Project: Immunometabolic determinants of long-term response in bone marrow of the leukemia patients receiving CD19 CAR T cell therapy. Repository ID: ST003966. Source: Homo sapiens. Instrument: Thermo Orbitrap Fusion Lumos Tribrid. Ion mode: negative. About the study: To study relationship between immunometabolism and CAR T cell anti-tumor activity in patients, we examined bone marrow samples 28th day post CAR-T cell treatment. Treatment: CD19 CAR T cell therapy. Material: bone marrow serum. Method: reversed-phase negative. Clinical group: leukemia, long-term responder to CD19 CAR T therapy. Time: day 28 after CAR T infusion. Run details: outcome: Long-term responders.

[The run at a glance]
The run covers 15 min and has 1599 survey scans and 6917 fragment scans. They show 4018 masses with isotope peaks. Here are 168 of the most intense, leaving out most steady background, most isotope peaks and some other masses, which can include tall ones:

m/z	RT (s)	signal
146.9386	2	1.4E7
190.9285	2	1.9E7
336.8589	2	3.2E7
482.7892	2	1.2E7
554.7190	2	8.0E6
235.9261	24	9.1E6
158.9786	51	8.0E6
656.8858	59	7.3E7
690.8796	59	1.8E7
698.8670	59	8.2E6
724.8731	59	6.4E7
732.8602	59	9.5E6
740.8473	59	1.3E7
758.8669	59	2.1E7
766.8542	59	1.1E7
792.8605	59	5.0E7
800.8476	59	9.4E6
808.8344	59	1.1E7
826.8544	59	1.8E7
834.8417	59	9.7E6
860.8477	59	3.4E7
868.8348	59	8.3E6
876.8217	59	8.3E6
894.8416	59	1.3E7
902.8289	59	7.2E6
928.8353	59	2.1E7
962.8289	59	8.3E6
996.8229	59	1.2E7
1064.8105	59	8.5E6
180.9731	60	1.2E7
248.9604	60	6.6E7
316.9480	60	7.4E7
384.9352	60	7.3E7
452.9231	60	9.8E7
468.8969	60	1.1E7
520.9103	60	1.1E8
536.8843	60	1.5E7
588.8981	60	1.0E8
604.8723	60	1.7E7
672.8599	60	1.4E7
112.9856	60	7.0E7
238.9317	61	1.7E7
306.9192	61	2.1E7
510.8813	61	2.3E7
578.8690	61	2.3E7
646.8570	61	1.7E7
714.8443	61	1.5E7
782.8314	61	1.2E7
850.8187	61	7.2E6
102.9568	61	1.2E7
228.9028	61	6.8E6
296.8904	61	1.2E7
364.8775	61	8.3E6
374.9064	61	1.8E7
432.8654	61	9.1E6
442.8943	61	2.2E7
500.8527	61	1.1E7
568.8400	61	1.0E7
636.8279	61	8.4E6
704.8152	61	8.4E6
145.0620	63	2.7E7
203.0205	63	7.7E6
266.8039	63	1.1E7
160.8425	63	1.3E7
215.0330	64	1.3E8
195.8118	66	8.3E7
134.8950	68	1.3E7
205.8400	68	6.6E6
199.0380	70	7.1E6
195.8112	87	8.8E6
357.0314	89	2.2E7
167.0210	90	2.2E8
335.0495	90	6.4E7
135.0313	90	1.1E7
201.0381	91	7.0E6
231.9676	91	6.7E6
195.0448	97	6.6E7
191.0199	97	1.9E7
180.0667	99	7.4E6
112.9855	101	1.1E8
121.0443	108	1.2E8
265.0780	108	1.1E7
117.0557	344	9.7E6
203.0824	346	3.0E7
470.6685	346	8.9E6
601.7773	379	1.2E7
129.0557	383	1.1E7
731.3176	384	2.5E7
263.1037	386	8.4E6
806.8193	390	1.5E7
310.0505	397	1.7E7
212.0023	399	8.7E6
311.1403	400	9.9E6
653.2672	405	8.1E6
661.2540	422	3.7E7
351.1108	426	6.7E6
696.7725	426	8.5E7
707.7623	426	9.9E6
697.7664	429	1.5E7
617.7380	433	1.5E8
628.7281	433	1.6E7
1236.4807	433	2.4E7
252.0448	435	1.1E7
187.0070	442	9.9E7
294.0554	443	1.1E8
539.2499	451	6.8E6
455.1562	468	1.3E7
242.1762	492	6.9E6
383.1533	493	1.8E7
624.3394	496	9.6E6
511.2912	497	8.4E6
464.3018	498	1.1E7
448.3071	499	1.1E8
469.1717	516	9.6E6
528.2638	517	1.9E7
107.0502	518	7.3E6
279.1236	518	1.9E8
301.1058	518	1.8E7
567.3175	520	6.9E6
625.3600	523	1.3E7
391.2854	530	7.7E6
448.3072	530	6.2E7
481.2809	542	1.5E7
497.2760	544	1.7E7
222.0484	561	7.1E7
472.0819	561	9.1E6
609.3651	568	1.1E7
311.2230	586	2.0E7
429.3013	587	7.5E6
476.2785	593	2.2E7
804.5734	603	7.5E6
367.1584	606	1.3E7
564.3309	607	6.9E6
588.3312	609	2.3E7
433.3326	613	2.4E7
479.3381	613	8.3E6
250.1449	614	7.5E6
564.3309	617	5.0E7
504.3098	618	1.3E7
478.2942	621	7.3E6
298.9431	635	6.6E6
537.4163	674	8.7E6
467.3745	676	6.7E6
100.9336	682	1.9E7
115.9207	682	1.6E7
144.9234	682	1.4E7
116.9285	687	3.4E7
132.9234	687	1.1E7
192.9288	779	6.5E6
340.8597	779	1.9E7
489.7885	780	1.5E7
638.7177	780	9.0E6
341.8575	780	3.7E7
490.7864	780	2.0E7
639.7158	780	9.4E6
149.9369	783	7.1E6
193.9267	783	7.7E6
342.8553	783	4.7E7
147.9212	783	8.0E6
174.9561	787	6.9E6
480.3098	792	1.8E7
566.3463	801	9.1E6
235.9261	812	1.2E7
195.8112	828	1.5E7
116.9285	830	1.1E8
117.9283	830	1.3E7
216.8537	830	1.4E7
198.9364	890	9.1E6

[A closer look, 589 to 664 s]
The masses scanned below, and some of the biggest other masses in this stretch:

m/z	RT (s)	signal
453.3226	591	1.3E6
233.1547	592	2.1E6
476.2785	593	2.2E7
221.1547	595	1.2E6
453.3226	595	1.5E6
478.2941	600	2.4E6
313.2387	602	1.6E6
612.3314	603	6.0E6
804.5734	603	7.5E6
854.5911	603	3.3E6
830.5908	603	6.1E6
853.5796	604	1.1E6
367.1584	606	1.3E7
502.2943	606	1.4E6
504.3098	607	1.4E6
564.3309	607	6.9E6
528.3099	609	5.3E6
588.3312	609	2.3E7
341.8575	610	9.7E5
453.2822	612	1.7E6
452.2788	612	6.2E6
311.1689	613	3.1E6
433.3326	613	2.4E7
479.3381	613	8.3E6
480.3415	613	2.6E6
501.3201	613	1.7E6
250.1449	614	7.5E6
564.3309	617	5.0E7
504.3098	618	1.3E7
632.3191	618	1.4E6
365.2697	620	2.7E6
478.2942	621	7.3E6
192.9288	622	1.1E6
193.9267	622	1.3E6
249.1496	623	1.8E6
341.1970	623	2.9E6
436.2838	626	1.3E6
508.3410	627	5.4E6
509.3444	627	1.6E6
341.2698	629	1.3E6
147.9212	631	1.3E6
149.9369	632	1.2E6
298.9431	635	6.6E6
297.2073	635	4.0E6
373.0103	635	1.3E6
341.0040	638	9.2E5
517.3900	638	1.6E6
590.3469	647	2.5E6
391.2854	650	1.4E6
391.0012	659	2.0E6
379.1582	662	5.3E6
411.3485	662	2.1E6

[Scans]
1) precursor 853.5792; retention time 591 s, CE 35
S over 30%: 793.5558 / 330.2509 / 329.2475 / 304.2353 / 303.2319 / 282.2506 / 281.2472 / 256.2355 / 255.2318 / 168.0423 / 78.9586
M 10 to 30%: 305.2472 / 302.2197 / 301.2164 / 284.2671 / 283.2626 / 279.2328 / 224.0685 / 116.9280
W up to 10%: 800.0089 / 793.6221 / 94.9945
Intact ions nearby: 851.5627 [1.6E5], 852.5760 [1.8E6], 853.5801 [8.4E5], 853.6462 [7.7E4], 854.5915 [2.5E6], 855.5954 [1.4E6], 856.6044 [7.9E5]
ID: Lipid PC 38:5 (C46H82NO8P, [M+HCOO]-); chains and positions are not fixed. What was isolated is the M+1 isotope of that ion. Confidence 0.92.

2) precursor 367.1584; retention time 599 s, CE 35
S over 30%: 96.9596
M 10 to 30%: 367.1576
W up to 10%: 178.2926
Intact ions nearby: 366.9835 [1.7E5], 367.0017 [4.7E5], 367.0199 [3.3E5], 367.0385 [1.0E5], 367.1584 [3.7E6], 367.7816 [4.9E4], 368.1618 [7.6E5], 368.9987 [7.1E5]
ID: Tentatively dehydroepiandrosterone sulfate, CC12CCC3C(CC=C4CC(OS(=O)(=O)O)CCC43C)C1CCC2=O (C19H28O5S, [M-H]-). Confidence 0.67. Class: Steroids and steroid derivatives. A better scan would help confirm this.
Peaks: 96.9596 HO4S-; 367.1576 C19H27O5S- precursor
Structure candidates for C19H28O5S [M-H]-, most likely first: dehydroepiandrosterone sulfate, CC12CCC3C(CC=C4CC(OS(=O)(=O)O)CCC43C)C1CCC2=O (67%); CC1CC2C(CC=C3CC(OS(=O)(=O)O)CCC32C)C2CCC(=O)C12 (7%); testosterone sulfate, CC12CCC(=O)C=C1CCC1C2CCC2(C)C(OS(=O)(=O)O)CCC12 (3%); something else (23%)

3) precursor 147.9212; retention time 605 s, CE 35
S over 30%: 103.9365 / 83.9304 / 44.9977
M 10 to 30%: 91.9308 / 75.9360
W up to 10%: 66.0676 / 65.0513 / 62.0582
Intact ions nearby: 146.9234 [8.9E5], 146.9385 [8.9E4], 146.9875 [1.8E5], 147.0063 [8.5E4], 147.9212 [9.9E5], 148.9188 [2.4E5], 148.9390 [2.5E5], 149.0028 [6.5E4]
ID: Likely inorganic or metal-containing ion. Confidence 0.80.

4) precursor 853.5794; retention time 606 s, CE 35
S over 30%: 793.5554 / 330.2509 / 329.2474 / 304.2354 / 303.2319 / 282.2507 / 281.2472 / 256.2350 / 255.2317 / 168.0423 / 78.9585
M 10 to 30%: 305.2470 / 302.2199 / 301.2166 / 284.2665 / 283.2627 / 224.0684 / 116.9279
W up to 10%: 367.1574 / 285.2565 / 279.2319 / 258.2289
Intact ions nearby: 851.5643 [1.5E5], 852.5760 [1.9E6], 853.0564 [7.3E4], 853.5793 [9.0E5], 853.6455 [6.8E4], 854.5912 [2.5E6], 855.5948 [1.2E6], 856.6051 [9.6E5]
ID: Lipid PC 38:5 (C46H82NO8P, [M+HCOO]-); chains and positions are not fixed. What was isolated is the M+1 isotope of that ion. Confidence 0.92.

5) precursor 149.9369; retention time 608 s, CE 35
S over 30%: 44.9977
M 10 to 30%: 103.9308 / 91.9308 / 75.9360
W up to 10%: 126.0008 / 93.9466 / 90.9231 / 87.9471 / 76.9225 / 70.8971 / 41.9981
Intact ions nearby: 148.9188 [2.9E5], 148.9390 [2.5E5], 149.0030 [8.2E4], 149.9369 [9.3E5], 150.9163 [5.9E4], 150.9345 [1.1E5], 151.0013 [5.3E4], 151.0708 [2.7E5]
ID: Likely inorganic or metal-containing ion. Confidence 0.80.

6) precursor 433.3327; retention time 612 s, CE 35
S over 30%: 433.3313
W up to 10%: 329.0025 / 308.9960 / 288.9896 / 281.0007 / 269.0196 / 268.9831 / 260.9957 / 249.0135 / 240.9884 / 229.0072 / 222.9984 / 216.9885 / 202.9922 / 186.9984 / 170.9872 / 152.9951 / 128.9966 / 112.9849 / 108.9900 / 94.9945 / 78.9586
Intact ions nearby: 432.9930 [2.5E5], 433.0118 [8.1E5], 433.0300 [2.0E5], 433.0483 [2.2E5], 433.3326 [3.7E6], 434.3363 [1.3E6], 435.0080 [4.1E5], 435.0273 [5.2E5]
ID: Best ion formula, uncertain: C27H45O4-. This ion alone may not settle the call.

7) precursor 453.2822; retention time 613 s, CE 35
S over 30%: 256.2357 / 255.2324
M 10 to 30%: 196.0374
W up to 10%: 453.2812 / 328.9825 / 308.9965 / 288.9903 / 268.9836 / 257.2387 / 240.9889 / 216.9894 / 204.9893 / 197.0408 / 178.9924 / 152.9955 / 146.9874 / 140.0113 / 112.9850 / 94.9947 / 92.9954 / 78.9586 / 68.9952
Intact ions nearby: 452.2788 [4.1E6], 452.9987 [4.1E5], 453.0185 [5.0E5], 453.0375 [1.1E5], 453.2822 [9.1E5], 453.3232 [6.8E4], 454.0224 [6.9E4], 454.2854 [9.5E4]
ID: The ion is C21H43NO7P-. What was isolated is the M+1 isotope of that ion. The spectrum may be mixed.

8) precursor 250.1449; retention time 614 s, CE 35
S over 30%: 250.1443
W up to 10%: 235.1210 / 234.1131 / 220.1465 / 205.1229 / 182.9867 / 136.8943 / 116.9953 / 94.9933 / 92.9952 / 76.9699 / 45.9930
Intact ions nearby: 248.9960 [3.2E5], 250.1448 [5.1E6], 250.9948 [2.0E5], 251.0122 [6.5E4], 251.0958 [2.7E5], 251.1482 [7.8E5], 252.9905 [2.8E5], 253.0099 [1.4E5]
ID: Tentatively 2,6-Di-tert-butyl-4-nitrophenol, CC(C)(C)c1cc([N+](=O)[O-])cc(C(C)(C)C)c1O (C14H21NO3, [M-H]-). Confidence 0.60.
Peaks: 205.1229 C13H17O2- (CH3NO lost); 234.1131 C13H16NO3- (CH4 lost); 235.1210 C13H17NO3-•; 250.1443 C14H20NO3- precursor
Structure candidates for C14H21NO3 [M-H]-, most likely first: 2,6-Di-tert-butyl-4-nitrophenol, CC(C)(C)c1cc([N+](=O)[O-])cc(C(C)(C)C)c1O (60%); 2,4-di-tert-butyl-6-nitrophenol, CC(C)(C)c1cc([N+](=O)[O-])c(O)c(C(C)(C)C)c1 (9%); something else (31%)

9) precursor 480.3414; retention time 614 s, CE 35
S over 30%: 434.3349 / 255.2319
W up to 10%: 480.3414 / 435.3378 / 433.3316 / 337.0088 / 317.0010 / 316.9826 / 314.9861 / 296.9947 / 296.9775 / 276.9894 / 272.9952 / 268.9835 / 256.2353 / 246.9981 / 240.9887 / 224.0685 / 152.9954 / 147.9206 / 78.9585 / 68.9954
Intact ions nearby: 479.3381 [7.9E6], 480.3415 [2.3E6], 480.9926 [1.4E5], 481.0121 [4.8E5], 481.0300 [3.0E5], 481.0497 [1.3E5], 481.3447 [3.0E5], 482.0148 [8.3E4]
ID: The ion is C28H47O6-. What was isolated is the M+1 isotope of that ion.

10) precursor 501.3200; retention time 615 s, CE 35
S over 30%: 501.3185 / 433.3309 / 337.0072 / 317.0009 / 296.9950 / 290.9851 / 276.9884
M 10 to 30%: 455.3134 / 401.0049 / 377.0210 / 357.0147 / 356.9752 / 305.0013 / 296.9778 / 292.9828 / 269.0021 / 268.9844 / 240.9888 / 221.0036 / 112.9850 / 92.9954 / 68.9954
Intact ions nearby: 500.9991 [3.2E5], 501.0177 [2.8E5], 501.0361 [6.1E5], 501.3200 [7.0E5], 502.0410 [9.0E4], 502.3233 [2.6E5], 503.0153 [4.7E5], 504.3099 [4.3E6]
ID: Comes out with scan 6, and together they fit one molecule, C27H46O4, as [M-H]- there and [M-H+HCOONa]- here. The ion is then C28H46NaO6-.

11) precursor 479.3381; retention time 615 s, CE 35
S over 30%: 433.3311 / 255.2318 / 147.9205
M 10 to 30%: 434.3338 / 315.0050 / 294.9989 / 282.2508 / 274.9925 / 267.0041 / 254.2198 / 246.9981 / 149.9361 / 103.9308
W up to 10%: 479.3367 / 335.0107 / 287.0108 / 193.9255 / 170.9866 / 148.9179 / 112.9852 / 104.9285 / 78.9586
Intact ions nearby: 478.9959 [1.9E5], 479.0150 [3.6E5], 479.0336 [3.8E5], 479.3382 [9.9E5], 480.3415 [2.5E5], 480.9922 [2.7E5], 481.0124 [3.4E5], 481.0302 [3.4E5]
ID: Elutes with scan 6, and together they fit one molecule, C27H46O4, as [M-H]- there and [M+HCOO]- here. The ion is then C28H47O6-.

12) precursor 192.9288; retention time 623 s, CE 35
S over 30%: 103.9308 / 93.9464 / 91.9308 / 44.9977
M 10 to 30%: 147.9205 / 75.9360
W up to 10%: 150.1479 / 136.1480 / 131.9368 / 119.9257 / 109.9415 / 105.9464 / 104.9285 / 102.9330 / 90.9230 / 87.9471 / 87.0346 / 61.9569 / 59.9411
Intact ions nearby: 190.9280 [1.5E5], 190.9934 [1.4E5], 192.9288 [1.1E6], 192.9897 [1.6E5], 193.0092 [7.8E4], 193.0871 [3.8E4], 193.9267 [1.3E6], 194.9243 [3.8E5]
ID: Likely inorganic or metal-containing ion. Confidence 0.80.

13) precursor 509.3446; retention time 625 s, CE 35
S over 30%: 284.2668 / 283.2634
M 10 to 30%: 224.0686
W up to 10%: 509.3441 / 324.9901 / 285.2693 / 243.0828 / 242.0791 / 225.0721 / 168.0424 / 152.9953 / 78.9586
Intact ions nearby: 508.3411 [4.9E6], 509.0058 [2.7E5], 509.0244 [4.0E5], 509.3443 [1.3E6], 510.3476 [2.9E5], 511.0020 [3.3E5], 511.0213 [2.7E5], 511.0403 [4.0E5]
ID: The ion is C25H51NO7P-. What was isolated is the M+1 isotope of that ion.

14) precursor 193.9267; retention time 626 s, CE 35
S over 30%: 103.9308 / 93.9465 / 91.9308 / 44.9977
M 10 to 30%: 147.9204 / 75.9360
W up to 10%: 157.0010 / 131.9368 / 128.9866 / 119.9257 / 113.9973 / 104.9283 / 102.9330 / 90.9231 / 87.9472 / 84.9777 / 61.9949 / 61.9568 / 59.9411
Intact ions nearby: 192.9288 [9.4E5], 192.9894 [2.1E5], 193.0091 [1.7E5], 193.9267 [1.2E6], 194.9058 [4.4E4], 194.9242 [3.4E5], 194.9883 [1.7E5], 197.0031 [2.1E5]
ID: Likely inorganic or metal-containing ion. Confidence 0.80.

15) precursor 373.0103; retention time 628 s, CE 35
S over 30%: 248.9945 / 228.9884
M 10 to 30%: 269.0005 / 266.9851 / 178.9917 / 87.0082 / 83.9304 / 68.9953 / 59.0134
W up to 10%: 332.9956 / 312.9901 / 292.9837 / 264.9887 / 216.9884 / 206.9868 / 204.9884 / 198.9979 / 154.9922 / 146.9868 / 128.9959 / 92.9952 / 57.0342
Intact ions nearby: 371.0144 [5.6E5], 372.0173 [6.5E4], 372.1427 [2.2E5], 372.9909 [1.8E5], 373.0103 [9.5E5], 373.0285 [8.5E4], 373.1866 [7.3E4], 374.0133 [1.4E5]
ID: No formula scored well. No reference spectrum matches.

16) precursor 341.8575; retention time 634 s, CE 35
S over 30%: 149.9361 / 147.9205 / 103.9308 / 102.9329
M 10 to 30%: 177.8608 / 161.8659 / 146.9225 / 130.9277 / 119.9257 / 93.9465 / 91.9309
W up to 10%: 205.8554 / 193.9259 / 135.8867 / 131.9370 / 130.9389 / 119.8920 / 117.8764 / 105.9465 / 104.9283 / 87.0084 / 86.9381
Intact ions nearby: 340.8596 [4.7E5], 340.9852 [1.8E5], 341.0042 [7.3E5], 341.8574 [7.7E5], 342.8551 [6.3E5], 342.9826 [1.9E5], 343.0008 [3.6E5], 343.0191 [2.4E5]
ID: Likely inorganic or metal-containing ion. Confidence 0.80.

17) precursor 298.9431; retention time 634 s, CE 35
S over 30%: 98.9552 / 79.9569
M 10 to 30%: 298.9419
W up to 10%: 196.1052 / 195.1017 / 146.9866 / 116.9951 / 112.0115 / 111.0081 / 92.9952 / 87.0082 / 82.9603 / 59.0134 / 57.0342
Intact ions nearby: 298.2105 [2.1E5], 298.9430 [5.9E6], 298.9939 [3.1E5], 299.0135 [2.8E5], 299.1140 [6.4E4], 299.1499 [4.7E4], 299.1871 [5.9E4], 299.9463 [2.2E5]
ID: Likely inorganic or metal-containing ion. Confidence 0.80.

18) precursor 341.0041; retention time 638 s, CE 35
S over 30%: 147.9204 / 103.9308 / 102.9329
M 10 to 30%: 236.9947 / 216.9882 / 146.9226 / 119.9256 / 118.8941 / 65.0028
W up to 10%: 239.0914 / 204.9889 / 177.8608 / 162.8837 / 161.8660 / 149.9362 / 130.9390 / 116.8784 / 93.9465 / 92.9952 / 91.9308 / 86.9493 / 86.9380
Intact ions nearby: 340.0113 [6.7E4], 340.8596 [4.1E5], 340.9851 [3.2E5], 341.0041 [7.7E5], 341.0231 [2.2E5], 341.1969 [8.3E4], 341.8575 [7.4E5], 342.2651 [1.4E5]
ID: Probably not a sample metabolite as such: nickel adduct ion, NiC10H11N4O6-. Confidence 0.56. The spectrum may be mixed.

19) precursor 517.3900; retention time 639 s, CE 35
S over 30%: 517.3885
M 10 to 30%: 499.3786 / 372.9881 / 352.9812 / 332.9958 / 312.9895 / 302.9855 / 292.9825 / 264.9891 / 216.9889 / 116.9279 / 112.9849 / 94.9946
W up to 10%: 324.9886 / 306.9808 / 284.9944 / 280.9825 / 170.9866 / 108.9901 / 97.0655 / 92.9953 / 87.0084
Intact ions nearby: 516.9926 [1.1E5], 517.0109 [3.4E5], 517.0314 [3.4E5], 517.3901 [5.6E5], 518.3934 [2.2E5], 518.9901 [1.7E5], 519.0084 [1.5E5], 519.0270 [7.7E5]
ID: Best ion formula, uncertain: C32H53O5-. Some main peaks are unassigned, so the spectrum may be mixed. The spectrum may be mixed.

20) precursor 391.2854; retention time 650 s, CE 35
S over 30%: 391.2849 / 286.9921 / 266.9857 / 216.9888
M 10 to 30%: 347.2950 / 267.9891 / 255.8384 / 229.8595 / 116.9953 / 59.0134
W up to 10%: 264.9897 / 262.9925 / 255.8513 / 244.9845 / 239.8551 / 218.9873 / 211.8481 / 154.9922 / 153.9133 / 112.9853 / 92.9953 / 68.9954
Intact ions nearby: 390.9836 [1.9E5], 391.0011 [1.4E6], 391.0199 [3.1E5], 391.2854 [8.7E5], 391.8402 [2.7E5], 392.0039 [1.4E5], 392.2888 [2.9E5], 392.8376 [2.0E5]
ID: Likely formula C24H40O4 ([M-H]-, ion C24H39O4-). Some main peaks are unassigned, so the spectrum may be mixed. The spectrum may be mixed.

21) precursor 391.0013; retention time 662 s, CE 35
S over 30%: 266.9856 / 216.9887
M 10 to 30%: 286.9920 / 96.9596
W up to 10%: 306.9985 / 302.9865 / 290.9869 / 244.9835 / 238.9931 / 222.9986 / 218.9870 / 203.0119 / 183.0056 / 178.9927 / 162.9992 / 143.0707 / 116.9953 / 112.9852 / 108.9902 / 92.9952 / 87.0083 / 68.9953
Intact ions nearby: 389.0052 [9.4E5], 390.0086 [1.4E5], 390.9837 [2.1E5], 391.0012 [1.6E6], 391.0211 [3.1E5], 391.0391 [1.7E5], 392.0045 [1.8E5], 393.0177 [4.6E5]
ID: No formula scored well. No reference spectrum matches.

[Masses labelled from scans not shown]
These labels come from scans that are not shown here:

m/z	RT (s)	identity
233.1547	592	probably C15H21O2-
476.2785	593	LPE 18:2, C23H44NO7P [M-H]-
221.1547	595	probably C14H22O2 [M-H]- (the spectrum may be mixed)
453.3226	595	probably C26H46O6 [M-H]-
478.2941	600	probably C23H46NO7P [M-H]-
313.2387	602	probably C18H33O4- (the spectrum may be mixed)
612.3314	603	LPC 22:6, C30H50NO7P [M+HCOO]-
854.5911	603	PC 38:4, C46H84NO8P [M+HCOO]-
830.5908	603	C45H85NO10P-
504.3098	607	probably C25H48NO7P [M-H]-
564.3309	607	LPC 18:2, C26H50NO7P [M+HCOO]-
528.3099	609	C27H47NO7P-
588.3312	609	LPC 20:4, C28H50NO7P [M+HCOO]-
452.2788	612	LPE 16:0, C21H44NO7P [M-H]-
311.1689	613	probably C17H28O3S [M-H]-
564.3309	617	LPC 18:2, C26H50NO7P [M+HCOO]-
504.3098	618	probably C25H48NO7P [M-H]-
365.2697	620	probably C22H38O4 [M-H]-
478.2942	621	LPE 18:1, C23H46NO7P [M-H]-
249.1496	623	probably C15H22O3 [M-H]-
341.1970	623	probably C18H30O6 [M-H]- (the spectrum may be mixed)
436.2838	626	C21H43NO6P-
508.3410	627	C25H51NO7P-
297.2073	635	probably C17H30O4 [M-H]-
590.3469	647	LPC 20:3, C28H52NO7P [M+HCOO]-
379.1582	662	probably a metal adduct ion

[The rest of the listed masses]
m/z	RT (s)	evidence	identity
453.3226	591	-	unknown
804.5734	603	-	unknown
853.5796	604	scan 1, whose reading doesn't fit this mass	unknown
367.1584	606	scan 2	tentatively dehydroepiandrosterone sulfate, C19H28O5S [M-H]-
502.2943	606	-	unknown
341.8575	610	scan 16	probably an inorganic or metal-containing ion
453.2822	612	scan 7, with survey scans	probably an isotope peak of 452.2788
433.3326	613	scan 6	tentatively C27H45O4-, which with 479.3381 and 501.3201 fits [M-H]- of C27H46O4
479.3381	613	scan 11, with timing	probably [M+HCOO]- of the molecule that gives 433.3326 (tentatively C27H46O4)
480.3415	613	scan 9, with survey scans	probably an isotope peak of 479.3381
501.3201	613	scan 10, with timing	probably [M-H+HCOONa]- of the molecule that gives 433.3326 (tentatively C27H46O4)
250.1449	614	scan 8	tentatively 2,6-Di-tert-butyl-4-nitrophenol, C14H21NO3 [M-H]-, usually a lab contaminant
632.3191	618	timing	probably [M+HCOO+HCOONa]- of the molecule that gives 564.3309 (LPC 18:2)
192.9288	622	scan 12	probably an inorganic or metal-containing ion
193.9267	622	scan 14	probably an inorganic or metal-containing ion
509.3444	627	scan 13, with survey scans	probably an isotope peak of 508.3410
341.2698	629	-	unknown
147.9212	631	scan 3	probably an inorganic or metal-containing ion
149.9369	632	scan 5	probably an inorganic or metal-containing ion
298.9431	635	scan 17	probably an inorganic or metal-containing ion
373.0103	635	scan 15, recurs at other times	unknown (perhaps background, or a peak's tail)
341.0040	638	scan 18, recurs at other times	probably a nickel adduct ion (perhaps background, or a peak's tail)
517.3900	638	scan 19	tentatively C32H53O5- (the spectrum may be mixed)
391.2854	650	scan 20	probably C24H40O4 [M-H]- (the spectrum may be mixed)
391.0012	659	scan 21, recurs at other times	unknown (perhaps background, or a peak's tail)
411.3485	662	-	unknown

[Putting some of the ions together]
- At 613 s, 3 masses probably come from one molecule, C27H46O4: 433.3326 [M-H]-, 479.3381 [M+HCOO]- and 501.3201 [M-H+HCOONa]-.
- At 617 s, 2 masses probably come from one molecule, LPC 18:2 (C26H50NO7P): 564.3309 [M+HCOO]- and 632.3191 [M+HCOO+HCOONa]-.